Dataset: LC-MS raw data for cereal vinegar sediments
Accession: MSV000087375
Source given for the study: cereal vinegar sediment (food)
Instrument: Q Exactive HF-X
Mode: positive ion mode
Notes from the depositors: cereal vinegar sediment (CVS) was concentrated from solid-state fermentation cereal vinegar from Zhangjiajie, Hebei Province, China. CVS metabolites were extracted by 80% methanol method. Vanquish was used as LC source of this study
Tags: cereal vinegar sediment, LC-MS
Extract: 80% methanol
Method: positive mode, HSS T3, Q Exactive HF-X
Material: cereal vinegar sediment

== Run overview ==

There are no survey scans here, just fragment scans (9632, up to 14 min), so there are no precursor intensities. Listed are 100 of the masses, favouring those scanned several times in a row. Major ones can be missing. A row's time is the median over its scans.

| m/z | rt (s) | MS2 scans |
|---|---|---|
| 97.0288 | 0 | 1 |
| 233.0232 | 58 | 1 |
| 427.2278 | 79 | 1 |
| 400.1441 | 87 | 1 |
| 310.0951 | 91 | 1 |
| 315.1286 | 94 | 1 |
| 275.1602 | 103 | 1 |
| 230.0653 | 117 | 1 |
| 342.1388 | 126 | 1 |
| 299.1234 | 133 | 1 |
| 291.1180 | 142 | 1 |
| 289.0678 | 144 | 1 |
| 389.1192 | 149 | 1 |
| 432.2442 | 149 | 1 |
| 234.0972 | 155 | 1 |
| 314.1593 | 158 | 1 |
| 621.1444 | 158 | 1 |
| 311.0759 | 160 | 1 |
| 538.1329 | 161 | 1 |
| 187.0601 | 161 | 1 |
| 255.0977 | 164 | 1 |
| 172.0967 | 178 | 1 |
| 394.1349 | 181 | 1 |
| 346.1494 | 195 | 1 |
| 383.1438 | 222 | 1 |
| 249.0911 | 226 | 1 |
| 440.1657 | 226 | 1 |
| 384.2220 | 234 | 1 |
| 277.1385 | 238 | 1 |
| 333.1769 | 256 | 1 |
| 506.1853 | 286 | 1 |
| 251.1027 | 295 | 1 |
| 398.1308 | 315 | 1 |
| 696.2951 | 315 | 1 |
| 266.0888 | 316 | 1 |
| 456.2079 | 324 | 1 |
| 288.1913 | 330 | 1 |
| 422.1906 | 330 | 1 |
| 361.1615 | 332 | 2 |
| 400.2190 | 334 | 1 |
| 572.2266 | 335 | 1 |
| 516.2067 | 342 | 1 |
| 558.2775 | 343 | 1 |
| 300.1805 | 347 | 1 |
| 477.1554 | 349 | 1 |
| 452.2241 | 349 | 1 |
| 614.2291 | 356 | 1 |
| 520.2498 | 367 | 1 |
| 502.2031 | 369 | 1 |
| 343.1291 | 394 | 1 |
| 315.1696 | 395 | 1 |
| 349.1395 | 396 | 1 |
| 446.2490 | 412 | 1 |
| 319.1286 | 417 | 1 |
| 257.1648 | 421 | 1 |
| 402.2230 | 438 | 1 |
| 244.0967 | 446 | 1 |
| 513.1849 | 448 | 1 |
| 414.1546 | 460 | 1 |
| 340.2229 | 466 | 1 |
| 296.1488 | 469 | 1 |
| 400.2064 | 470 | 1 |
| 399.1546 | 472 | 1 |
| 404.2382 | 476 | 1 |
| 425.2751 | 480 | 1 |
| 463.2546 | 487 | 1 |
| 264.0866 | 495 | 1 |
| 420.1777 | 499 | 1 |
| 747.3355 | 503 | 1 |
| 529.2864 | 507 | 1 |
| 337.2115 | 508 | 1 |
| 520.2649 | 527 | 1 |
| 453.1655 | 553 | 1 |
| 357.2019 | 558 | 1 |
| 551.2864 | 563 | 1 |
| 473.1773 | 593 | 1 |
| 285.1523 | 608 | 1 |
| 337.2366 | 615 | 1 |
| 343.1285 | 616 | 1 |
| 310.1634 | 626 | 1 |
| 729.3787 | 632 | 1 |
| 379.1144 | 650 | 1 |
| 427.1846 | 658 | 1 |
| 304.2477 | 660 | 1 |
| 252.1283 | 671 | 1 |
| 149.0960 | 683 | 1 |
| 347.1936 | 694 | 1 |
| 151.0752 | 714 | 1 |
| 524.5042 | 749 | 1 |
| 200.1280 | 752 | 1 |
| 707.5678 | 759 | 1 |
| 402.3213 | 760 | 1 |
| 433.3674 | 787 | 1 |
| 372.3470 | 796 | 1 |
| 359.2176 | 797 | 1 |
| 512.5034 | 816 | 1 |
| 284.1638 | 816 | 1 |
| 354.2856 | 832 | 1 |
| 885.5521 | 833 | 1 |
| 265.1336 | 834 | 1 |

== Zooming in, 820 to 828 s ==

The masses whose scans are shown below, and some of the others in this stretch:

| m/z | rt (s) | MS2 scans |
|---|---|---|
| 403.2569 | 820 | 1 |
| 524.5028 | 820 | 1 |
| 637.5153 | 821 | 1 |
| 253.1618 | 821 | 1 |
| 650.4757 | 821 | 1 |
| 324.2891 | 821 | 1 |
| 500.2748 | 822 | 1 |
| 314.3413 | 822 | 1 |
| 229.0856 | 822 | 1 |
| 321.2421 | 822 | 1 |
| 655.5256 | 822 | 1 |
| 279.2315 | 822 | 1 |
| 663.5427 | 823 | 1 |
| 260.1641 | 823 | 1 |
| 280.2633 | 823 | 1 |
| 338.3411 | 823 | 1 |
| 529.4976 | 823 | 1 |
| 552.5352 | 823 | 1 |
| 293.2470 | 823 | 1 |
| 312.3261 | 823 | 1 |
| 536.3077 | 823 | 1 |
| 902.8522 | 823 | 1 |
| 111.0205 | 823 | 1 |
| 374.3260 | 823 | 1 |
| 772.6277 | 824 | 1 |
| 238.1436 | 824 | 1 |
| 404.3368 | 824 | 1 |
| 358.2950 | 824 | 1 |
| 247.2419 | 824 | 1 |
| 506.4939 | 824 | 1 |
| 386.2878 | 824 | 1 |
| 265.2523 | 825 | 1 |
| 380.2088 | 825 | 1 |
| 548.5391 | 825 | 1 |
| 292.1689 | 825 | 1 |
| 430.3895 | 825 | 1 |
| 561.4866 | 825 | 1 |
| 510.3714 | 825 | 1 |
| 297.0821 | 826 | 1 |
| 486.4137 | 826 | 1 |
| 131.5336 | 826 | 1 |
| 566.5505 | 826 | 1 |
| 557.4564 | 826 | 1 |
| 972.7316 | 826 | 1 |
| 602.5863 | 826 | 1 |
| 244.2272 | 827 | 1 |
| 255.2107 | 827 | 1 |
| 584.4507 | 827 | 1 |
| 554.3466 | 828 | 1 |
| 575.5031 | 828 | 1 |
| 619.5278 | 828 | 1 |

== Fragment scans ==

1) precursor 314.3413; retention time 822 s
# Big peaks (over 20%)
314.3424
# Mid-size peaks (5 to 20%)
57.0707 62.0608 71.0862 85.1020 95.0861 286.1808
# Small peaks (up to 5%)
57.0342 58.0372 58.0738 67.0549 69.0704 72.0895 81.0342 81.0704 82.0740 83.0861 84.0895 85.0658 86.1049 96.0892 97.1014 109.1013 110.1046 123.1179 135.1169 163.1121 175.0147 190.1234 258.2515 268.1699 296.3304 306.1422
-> Ion formula probably C20H44NO+. Estimated probability 0.70.
Annotated peaks:
  57.0342 C3H5O+
  57.0707 C4H9+
  62.0608 C2H8NO+
  67.0549 C5H7+
  69.0704 C5H9+
  71.0862 C5H11+
  81.0704 C6H9+
  83.0861 C6H11+
  85.0658 C5H9O+
  85.1020 C6H13+
  95.0861 C7H11+
  97.1014 C7H13+
  109.1013 C8H13+
  123.1179 C9H15+
  314.3424 C20H44NO+ (precursor)

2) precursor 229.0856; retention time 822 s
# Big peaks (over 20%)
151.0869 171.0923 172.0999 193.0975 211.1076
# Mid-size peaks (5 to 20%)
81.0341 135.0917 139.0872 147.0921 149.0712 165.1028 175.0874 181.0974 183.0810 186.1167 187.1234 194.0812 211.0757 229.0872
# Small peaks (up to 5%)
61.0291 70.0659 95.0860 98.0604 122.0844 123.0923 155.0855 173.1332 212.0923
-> Ion formula probably C14H13O3+.

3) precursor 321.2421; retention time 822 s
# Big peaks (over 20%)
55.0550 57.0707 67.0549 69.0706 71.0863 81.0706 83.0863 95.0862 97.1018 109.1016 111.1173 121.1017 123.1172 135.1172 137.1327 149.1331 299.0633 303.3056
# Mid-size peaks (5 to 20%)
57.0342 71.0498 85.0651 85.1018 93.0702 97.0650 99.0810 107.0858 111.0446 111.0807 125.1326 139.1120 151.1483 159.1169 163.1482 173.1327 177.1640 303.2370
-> Composition C20H33O3+; not identified further. Estimated probability 0.96.
Annotated peaks:
  55.0550 C4H7+
  57.0342 C3H5O+
  57.0707 C4H9+
  67.0549 C5H7+
  69.0706 C5H9+
  71.0498 C4H7O+
  71.0863 C5H11+
  81.0706 C6H9+
  83.0863 C6H11+
  85.0651 C5H9O+
  85.1018 C6H13+
  93.0702 C7H9+
  95.0862 C7H11+
  97.0650 C6H9O+
  97.1018 C7H13+
  99.0810 C6H11O+
  107.0858 C8H11+
  109.1016 C8H13+
  111.0446 C6H7O2+
  111.0807 C7H11O+
  111.1173 C8H15+
  121.1017 C9H13+
  123.1172 C9H15+
  125.1326 C9H17+
  135.1172 C10H15+
  137.1327 C10H17+
  139.1120 C9H15O+
  149.1331 C11H17+
  151.1483 C11H19+
  159.1169 C12H15+
  163.1482 C12H19+
  173.1327 C13H17+
  177.1640 C13H21+

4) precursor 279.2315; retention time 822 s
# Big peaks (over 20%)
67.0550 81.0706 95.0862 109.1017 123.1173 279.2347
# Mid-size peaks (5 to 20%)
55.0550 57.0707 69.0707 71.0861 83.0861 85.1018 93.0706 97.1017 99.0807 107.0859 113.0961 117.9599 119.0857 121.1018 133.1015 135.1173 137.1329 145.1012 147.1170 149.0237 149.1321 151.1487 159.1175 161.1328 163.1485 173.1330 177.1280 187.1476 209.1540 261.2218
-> Composition C18H31O2+; not identified further. Estimated probability 1.00.
Annotated peaks:
  55.0550 C4H7+
  57.0707 C4H9+
  67.0550 C5H7+
  69.0707 C5H9+
  71.0861 C5H11+
  81.0706 C6H9+
  83.0861 C6H11+
  85.1018 C6H13+
  93.0706 C7H9+
  95.0862 C7H11+
  97.1017 C7H13+
  99.0807 C6H11O+
  107.0859 C8H11+
  109.1017 C8H13+
  113.0961 C7H13O+
  119.0857 C9H11+
  121.1018 C9H13+
  123.1173 C9H15+
  133.1015 C10H13+
  135.1173 C10H15+
  137.1329 C10H17+
  145.1012 C11H13+
  147.1170 C11H15+
  151.1487 C11H19+
  161.1328 C12H17+
  163.1485 C12H19+
  177.1280 C12H17O+
  209.1540 C13H21O2+ loss of C5H10
  261.2218 C18H29O+ loss of H2O
  279.2347 C18H31O2+ (precursor)

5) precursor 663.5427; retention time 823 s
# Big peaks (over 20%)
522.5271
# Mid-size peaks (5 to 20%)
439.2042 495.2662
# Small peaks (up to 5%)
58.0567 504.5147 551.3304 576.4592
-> Lipid PE-Cer 34:0;O2 (C36H75N2O6P, [M+H]+); chains and positions are not fixed. Estimated probability 0.90.
Annotated peaks:
  522.5271 C34H68NO2+

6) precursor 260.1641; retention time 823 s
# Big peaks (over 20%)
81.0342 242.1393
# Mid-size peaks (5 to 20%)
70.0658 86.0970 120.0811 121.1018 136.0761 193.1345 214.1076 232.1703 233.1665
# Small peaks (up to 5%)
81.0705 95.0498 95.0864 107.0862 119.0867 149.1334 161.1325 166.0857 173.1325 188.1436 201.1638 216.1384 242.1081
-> Composition C16H22NO2+; not identified further. Estimated probability 0.99.
Annotated peaks:
  70.0658 C4H8N+
  81.0342 C5H5O+
  81.0705 C6H9+
  86.0970 C5H12N+
  95.0864 C7H11+
  120.0811 C8H10N+
  121.1018 C9H13+
  136.0761 C8H10NO+
  188.1436 C13H18N+ loss of C3H4O2
  232.1703 C15H22NO+ loss of CO
Ranked candidates for C16H21NO2 [M+H]+:
  N-(furan-2-ylmethyl)adamantane-1-carboxamide, O=C(NCc1ccco1)C12CC3CC(CC(C3)C1)C2 0.17
  C=C1C2(C(=O)NCc3ccco3)CCC(C2)C1(C)C 0.04
  other 0.79

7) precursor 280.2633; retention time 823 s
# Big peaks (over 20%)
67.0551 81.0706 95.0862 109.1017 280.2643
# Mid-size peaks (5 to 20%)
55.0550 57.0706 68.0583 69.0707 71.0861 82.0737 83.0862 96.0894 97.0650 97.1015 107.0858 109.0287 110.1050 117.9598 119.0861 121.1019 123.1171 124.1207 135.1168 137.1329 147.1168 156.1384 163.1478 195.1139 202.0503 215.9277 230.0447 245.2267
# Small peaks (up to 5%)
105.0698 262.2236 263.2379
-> Composition C18H34NO+; not identified further. Possibly formed in the source. Estimated probability 1.00.
Annotated peaks:
  55.0550 C4H7+
  57.0706 C4H9+
  67.0551 C5H7+
  69.0707 C5H9+
  71.0861 C5H11+
  81.0706 C6H9+
  83.0862 C6H11+
  95.0862 C7H11+
  97.0650 C6H9O+
  97.1015 C7H13+
  105.0698 C8H9+
  107.0858 C8H11+
  109.1017 C8H13+
  119.0861 C9H11+
  121.1019 C9H13+
  123.1171 C9H15+
  135.1168 C10H15+
  137.1329 C10H17+
  147.1168 C11H15+
  156.1384 C9H18NO+
  245.2267 C18H29+ loss of H2O + NH3
  263.2379 C18H31O+ loss of NH3
  280.2643 C18H34NO+ (precursor)

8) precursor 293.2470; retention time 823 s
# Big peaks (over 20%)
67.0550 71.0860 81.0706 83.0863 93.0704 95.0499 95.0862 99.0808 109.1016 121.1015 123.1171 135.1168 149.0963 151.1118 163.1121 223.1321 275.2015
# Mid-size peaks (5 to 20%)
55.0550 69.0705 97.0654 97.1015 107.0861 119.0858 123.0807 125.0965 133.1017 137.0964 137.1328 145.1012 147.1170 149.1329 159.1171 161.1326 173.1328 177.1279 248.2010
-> Composition C19H33O2+; not identified further. Estimated probability 1.00.
Annotated peaks:
  55.0550 C4H7+
  67.0550 C5H7+
  69.0705 C5H9+
  71.0860 C5H11+
  81.0706 C6H9+
  83.0863 C6H11+
  93.0704 C7H9+
  95.0499 C6H7O+
  95.0862 C7H11+
  97.0654 C6H9O+
  97.1015 C7H13+
  99.0808 C6H11O+
  107.0861 C8H11+
  109.1016 C8H13+
  119.0858 C9H11+
  121.1015 C9H13+
  123.0807 C8H11O+
  123.1171 C9H15+
  125.0965 C8H13O+
  133.1017 C10H13+
  135.1168 C10H15+
  137.0964 C9H13O+
  137.1328 C10H17+
  145.1012 C11H13+
  147.1170 C11H15+
  149.0963 C10H13O+
  149.1329 C11H17+
  151.1118 C10H15O+
  159.1171 C12H15+
  161.1326 C12H17+
  163.1121 C11H15O+
  177.1279 C12H17O+

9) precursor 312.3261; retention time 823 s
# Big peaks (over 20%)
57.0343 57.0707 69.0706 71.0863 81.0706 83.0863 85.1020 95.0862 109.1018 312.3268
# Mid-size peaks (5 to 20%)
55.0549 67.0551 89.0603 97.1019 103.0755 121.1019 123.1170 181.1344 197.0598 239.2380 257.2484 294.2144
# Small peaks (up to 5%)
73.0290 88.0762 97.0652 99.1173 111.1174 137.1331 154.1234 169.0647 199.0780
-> Composition C20H42NO+; not identified further. Estimated probability 0.94.
Annotated peaks:
  55.0549 C4H7+
  57.0343 C3H5O+
  57.0707 C4H9+
  67.0551 C5H7+
  69.0706 C5H9+
  71.0863 C5H11+
  81.0706 C6H9+
  83.0863 C6H11+
  85.1020 C6H13+
  88.0762 C4H10NO+
  95.0862 C7H11+
  97.1019 C7H13+
  109.1018 C8H13+
  111.1174 C8H15+
  121.1019 C9H13+
  123.1170 C9H15+
  137.1331 C10H17+
  239.2380 C16H31O+ loss of C4H11N
  312.3268 C20H42NO+ (precursor)

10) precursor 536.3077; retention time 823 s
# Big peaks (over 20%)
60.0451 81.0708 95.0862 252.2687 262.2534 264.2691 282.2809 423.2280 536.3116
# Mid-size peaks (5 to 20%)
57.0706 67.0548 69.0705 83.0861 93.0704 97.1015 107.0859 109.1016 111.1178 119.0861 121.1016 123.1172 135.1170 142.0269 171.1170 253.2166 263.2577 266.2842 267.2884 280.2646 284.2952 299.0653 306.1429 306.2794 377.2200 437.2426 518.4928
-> Fragments with one fitting formula: 135.1170 C10H15+, 123.1172 C9H15+, 121.1016 C9H13+, 119.0861 C9H11+, 111.1178 C8H15+, 109.1016 C8H13+, 107.0859 C8H11+, 97.1015 C7H13+, 95.0862 C7H11+, 93.0704 C7H9+, 83.0861 C6H11+, 69.0705 C5H9+, 67.0548 C5H7+, 60.0451 C2H6NO+, 57.0706 C4H9+. No confident formula. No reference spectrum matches.

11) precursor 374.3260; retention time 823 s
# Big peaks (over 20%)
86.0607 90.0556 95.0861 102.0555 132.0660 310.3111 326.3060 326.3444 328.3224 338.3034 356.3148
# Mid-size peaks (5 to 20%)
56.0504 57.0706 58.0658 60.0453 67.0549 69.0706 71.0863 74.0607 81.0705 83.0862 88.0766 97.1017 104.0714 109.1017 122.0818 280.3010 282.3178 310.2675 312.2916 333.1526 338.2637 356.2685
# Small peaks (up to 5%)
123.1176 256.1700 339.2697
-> C21H44NO4+; most likely C21H43NO4 as [M+H]+. No structure assigned. Estimated probability 0.96. Class: Carboxylic acids and derivatives.
Annotated peaks:
  56.0504 C3H6N+
  57.0706 C4H9+
  58.0658 C3H8N+
  60.0453 C2H6NO+
  67.0549 C5H7+
  69.0706 C5H9+
  71.0863 C5H11+
  74.0607 C3H8NO+
  81.0705 C6H9+
  83.0862 C6H11+
  86.0607 C4H8NO+
  88.0766 C4H10NO+
  90.0556 C3H8NO2+
  95.0861 C7H11+
  97.1017 C7H13+
  102.0555 C4H8NO2+
  104.0714 C4H10NO2+
  109.1017 C8H13+
  122.0818 C4H12NO3+
  123.1176 C9H15+
  132.0660 C5H10NO3+
  280.3010 C19H38N+ loss of C2H6O4
  310.3111 C20H40NO+ loss of CH2O2 + H2O
  312.2916 C19H38NO2+ loss of C2H6O2
  326.3060 C20H40NO2+ loss of CH4O2
  328.3224 C20H42NO2+ loss of CH2O2
Ranked candidates for C21H43NO4 [M+H]+:
  CCCCCCCCCCCCCCCC(O)C(CO)NC(C)C(=O)O (in silico) 0.20
  other 0.80

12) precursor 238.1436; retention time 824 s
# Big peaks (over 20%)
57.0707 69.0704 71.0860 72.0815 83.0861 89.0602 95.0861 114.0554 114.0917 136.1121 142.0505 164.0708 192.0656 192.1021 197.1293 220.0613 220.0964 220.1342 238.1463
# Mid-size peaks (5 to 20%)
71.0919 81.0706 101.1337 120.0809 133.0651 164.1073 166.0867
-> Ion formula probably C13H20NO3+. Estimated probability 0.78.
Annotated peaks:
  57.0707 C4H9+
  69.0704 C5H9+
  71.0860 C5H11+
  72.0815 C4H10N+
  81.0706 C6H9+
  83.0861 C6H11+
  95.0861 C7H11+
  101.1337 C7H17+
  114.0554 C5H8NO2+
  114.0917 C6H12NO+
  120.0809 C8H10N+
  133.0651 C9H9O+
  136.1121 C9H14N+
  142.0505 C6H8NO3+ loss of C7H12
  164.0708 C9H10NO2+ loss of C4H10O
  164.1073 C10H14NO+ loss of C3H6O2
  166.0867 C9H12NO2+ loss of C4H8O
  192.1021 C11H14NO2+ loss of C2H6O
  220.1342 C13H18NO2+ loss of H2O
  238.1463 C13H20NO3+ (precursor)

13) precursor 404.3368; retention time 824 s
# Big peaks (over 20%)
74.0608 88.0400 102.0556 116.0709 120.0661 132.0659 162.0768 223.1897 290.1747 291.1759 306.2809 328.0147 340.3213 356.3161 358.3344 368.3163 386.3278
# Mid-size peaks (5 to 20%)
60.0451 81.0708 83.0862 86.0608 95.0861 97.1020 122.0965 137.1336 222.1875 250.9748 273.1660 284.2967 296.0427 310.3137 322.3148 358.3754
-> Precursor loses H2O to 386.3278, CH2O2 to 358.3344. Fragments with one fitting formula: 162.0768 C6H12NO4+, 137.1336 C10H17+, 132.0659 C5H10NO3+, 122.0965 C8H12N+, 120.0661 C4H10NO3+, 116.0709 C5H10NO2+, 102.0556 C4H8NO2+, 97.1020 C7H13+, 95.0861 C7H11+, 88.0400 C3H6NO2+, 86.0608 C4H8NO+, 83.0862 C6H11+, 74.0608 C3H8NO+, 60.0451 C2H6NO+. No confident formula. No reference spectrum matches.

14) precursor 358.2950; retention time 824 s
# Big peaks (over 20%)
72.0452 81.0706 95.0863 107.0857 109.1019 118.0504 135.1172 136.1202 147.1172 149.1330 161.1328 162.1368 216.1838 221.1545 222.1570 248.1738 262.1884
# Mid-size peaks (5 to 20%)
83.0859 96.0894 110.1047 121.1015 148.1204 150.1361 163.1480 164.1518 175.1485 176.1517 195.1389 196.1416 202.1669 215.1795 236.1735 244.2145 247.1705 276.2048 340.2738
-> Ion formula probably C20H40NO4+.

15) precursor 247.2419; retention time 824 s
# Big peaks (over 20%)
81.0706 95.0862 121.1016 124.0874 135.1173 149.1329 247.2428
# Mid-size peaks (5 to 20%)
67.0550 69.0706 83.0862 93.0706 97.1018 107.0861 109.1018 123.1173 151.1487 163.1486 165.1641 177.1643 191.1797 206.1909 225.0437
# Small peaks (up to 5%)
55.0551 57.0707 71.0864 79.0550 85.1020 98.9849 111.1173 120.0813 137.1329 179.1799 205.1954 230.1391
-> Composition C18H31+; not identified further. Possibly formed in the source. Estimated probability 1.00.
Annotated peaks:
  55.0551 C4H7+
  57.0707 C4H9+
  67.0550 C5H7+
  69.0706 C5H9+
  71.0864 C5H11+
  79.0550 C6H7+
  81.0706 C6H9+
  83.0862 C6H11+
  93.0706 C7H9+
  95.0862 C7H11+
  97.1018 C7H13+
  107.0861 C8H11+
  109.1018 C8H13+
  121.1016 C9H13+
  123.1173 C9H15+
  135.1173 C10H15+
  137.1329 C10H17+
  149.1329 C11H17+ loss of C7H14
  151.1487 C11H19+ loss of C7H12
  163.1486 C12H19+ loss of C6H12
  165.1641 C12H21+ loss of C6H10
  177.1643 C13H21+ loss of C5H10
  191.1797 C14H23+ loss of C4H8
  205.1954 C15H25+ loss of C3H6
  247.2428 C18H31+ (precursor)

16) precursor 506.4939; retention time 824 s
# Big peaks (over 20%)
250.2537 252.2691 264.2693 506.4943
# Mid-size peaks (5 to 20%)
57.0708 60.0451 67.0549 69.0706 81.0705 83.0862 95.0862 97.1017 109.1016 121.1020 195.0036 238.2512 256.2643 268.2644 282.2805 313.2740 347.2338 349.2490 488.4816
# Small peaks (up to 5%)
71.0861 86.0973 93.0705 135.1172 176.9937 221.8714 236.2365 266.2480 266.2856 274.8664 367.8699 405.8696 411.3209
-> Cer 33:1;O2, C33H65NO3, [M+H-H2O]+; ceramide by its class-specific fragments. Only the total of carbons and double bonds is known.
Annotated peaks:
  57.0708 C4H9+
  60.0451 C2H6NO+
  67.0549 C5H7+
  69.0706 C5H9+
  71.0861 C5H11+
  81.0705 C6H9+
  83.0862 C6H11+
  93.0705 C7H9+
  95.0862 C7H11+
  97.1017 C7H13+
  109.1016 C8H13+
  121.1020 C9H13+
  135.1172 C10H15+
  250.2537 C17H32N+
  252.2691 C17H34N+
  256.2643 C16H34NO+
  264.2693 C18H34N+
  266.2856 C18H36N+
  268.2644 C17H34NO+
  282.2805 C18H36NO+
  506.4943 C33H64NO2+ (precursor)

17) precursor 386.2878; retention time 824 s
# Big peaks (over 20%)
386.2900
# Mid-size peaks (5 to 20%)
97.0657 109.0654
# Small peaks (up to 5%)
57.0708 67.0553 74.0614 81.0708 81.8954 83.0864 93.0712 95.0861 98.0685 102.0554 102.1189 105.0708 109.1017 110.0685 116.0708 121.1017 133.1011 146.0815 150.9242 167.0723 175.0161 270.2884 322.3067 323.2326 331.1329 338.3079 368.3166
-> Fragments with one fitting formula: 146.0815 C6H12NO3+, 121.1017 C9H13+, 116.0708 C5H10NO2+, 109.1017 C8H13+, 109.0654 C7H9O+, 105.0708 C8H9+, 102.0554 C4H8NO2+, 97.0657 C6H9O+, 95.0861 C7H11+, 83.0864 C6H11+. No confident formula. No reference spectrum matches.

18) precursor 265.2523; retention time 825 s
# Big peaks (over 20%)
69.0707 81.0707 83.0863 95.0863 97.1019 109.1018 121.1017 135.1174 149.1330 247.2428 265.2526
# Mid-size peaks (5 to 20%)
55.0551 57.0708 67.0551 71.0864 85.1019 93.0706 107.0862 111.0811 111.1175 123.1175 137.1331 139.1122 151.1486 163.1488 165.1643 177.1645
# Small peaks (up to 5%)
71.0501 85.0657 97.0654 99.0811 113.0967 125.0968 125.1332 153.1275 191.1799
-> Composition C18H33O+; not identified further. Estimated probability 1.00.
Annotated peaks:
  55.0551 C4H7+
  57.0708 C4H9+
  67.0551 C5H7+
  69.0707 C5H9+
  71.0501 C4H7O+
  71.0864 C5H11+
  81.0707 C6H9+
  83.0863 C6H11+
  85.0657 C5H9O+
  85.1019 C6H13+
  93.0706 C7H9+
  95.0863 C7H11+
  97.0654 C6H9O+
  97.1019 C7H13+
  99.0811 C6H11O+
  107.0862 C8H11+
  109.1018 C8H13+
  111.0811 C7H11O+
  111.1175 C8H15+
  113.0967 C7H13O+
  121.1017 C9H13+
  123.1175 C9H15+
  125.0968 C8H13O+
  125.1332 C9H17+
  135.1174 C10H15+
  137.1331 C10H17+
  139.1122 C9H15O+
  149.1330 C11H17+
  151.1486 C11H19+
  153.1275 C10H17O+
  163.1488 C12H19+
  165.1643 C12H21+
  177.1645 C13H21+ loss of C5H12O
  191.1799 C14H23+ loss of C4H10O
  247.2428 C18H31+ loss of H2O
  265.2526 C18H33O+ (precursor)

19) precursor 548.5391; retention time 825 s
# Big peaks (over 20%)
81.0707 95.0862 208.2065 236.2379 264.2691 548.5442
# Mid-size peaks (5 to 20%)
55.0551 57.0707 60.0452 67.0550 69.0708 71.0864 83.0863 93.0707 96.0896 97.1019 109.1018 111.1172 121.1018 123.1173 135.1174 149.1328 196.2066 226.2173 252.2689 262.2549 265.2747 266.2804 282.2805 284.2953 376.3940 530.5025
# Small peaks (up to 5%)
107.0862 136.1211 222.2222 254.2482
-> Ion formula probably C36H70NO2+. Estimated probability 0.59.
Annotated peaks:
  55.0551 C4H7+
  57.0707 C4H9+
  60.0452 C2H6NO+
  67.0550 C5H7+
  69.0708 C5H9+
  71.0864 C5H11+
  81.0707 C6H9+
  83.0863 C6H11+
  93.0707 C7H9+
  95.0862 C7H11+
  97.1019 C7H13+
  107.0862 C8H11+
  109.1018 C8H13+
  111.1172 C8H15+
  121.1018 C9H13+
  123.1173 C9H15+
  135.1174 C10H15+
  149.1328 C11H17+
  196.2066 C13H26N+
  208.2065 C14H26N+
  222.2222 C15H28N+
  226.2173 C14H28NO+
  236.2379 C16H30N+
  252.2689 C17H34N+
  254.2482 C16H32NO+
  262.2549 C18H32N+
  264.2691 C18H34N+
  282.2805 C18H36NO+
  284.2953 C18H38NO+
  548.5442 C36H70NO2+ (precursor)

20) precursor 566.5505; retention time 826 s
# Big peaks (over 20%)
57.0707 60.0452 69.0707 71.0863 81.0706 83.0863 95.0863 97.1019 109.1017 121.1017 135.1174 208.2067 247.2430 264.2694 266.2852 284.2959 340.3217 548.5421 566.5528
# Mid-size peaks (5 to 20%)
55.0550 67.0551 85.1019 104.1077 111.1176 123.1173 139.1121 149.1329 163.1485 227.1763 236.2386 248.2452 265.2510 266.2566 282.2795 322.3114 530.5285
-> Cer 36:1;O2, C36H71NO3, [M+H]+; ceramide by its class-specific fragments.
Annotated peaks:
  55.0550 C4H7+
  57.0707 C4H9+
  60.0452 C2H6NO+
  67.0551 C5H7+
  69.0707 C5H9+
  71.0863 C5H11+
  81.0706 C6H9+
  83.0863 C6H11+
  85.1019 C6H13+
  95.0863 C7H11+
  97.1019 C7H13+
  109.1017 C8H13+
  111.1176 C8H15+
  121.1017 C9H13+
  123.1173 C9H15+
  135.1174 C10H15+
  139.1121 C9H15O+
  149.1329 C11H17+
  163.1485 C12H19+
  208.2067 C14H26N+
  236.2386 C16H30N+
  247.2430 C18H31+
  264.2694 C18H34N+
  266.2852 C18H36N+
  282.2795 C18H36NO+
  284.2959 C18H38NO+
  322.3114 C21H40NO+
  340.3217 C21H42NO2+
  548.5421 C36H70NO2+ loss of H2O
  566.5528 C36H72NO3+ (precursor)

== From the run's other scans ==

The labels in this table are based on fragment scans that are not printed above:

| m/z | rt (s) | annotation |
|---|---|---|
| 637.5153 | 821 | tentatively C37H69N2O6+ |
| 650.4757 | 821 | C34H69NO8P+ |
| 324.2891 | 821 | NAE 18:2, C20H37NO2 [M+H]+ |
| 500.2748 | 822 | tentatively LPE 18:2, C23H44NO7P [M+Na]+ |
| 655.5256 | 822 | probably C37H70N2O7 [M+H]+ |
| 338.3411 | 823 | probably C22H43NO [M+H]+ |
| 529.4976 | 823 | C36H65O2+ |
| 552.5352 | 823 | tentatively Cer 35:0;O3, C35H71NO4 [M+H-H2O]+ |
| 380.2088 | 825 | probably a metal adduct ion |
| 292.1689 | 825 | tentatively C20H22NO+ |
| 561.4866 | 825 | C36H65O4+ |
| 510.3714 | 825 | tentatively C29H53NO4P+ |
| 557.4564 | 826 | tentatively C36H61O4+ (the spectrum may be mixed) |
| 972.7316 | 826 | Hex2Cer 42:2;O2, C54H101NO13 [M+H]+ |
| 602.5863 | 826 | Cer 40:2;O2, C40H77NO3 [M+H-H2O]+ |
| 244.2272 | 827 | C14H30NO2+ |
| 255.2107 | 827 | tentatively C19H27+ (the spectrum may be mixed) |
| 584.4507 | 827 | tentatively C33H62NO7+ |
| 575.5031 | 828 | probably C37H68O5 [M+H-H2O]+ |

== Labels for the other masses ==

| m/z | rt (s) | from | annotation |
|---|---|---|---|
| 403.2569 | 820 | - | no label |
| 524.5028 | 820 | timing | probably [M+H]+ of the molecule that gives 506.4939 (Cer 33:1;O2) |
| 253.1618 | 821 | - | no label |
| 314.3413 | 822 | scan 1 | tentatively C20H44NO+ |
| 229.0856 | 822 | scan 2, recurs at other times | tentatively C14H13O3+ (perhaps background, or a peak's tail) |
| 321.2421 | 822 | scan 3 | C20H33O3+ |
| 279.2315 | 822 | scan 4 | C18H31O2+ |
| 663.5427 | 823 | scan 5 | PE-Cer 34:0;O2, C36H75N2O6P [M+H]+ |
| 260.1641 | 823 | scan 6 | C16H22NO2+ |
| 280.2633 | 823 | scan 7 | C18H34NO+ |
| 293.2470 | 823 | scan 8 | C19H33O2+ |
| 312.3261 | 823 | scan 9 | C20H42NO+ |
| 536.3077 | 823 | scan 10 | no label |
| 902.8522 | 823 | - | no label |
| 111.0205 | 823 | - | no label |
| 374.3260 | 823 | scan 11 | probably C21H43NO4 [M+H]+ |
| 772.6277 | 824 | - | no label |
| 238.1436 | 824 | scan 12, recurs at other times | tentatively C13H20NO3+ (perhaps background, or a peak's tail) |
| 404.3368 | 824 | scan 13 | no label |
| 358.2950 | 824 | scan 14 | tentatively C20H40NO4+ |
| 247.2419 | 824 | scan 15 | C18H31+ |
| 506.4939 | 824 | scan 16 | Cer 33:1;O2, C33H65NO3 [M+H-H2O]+ |
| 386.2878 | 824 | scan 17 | no label |
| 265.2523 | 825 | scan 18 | C18H33O+ |
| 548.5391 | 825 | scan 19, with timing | probably [M+H-H2O]+ of the molecule that gives 566.5505 (Cer 36:1;O2) |
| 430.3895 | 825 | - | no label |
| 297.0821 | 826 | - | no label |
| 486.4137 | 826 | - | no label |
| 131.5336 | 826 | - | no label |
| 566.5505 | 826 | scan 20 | Cer 36:1;O2, C36H71NO3 [M+H]+ |
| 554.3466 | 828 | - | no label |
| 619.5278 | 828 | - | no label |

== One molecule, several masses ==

- At 824 s, 2 masses probably come from one molecule, Cer 33:1;O2 (C33H65NO3): 506.4939 [M+H-H2O]+ and 524.5028 [M+H]+.
- At 826 s, 2 masses probably come from one molecule, Cer 36:1;O2 (C36H71NO3): 566.5505 [M+H]+ and 548.5391 [M+H-H2O]+.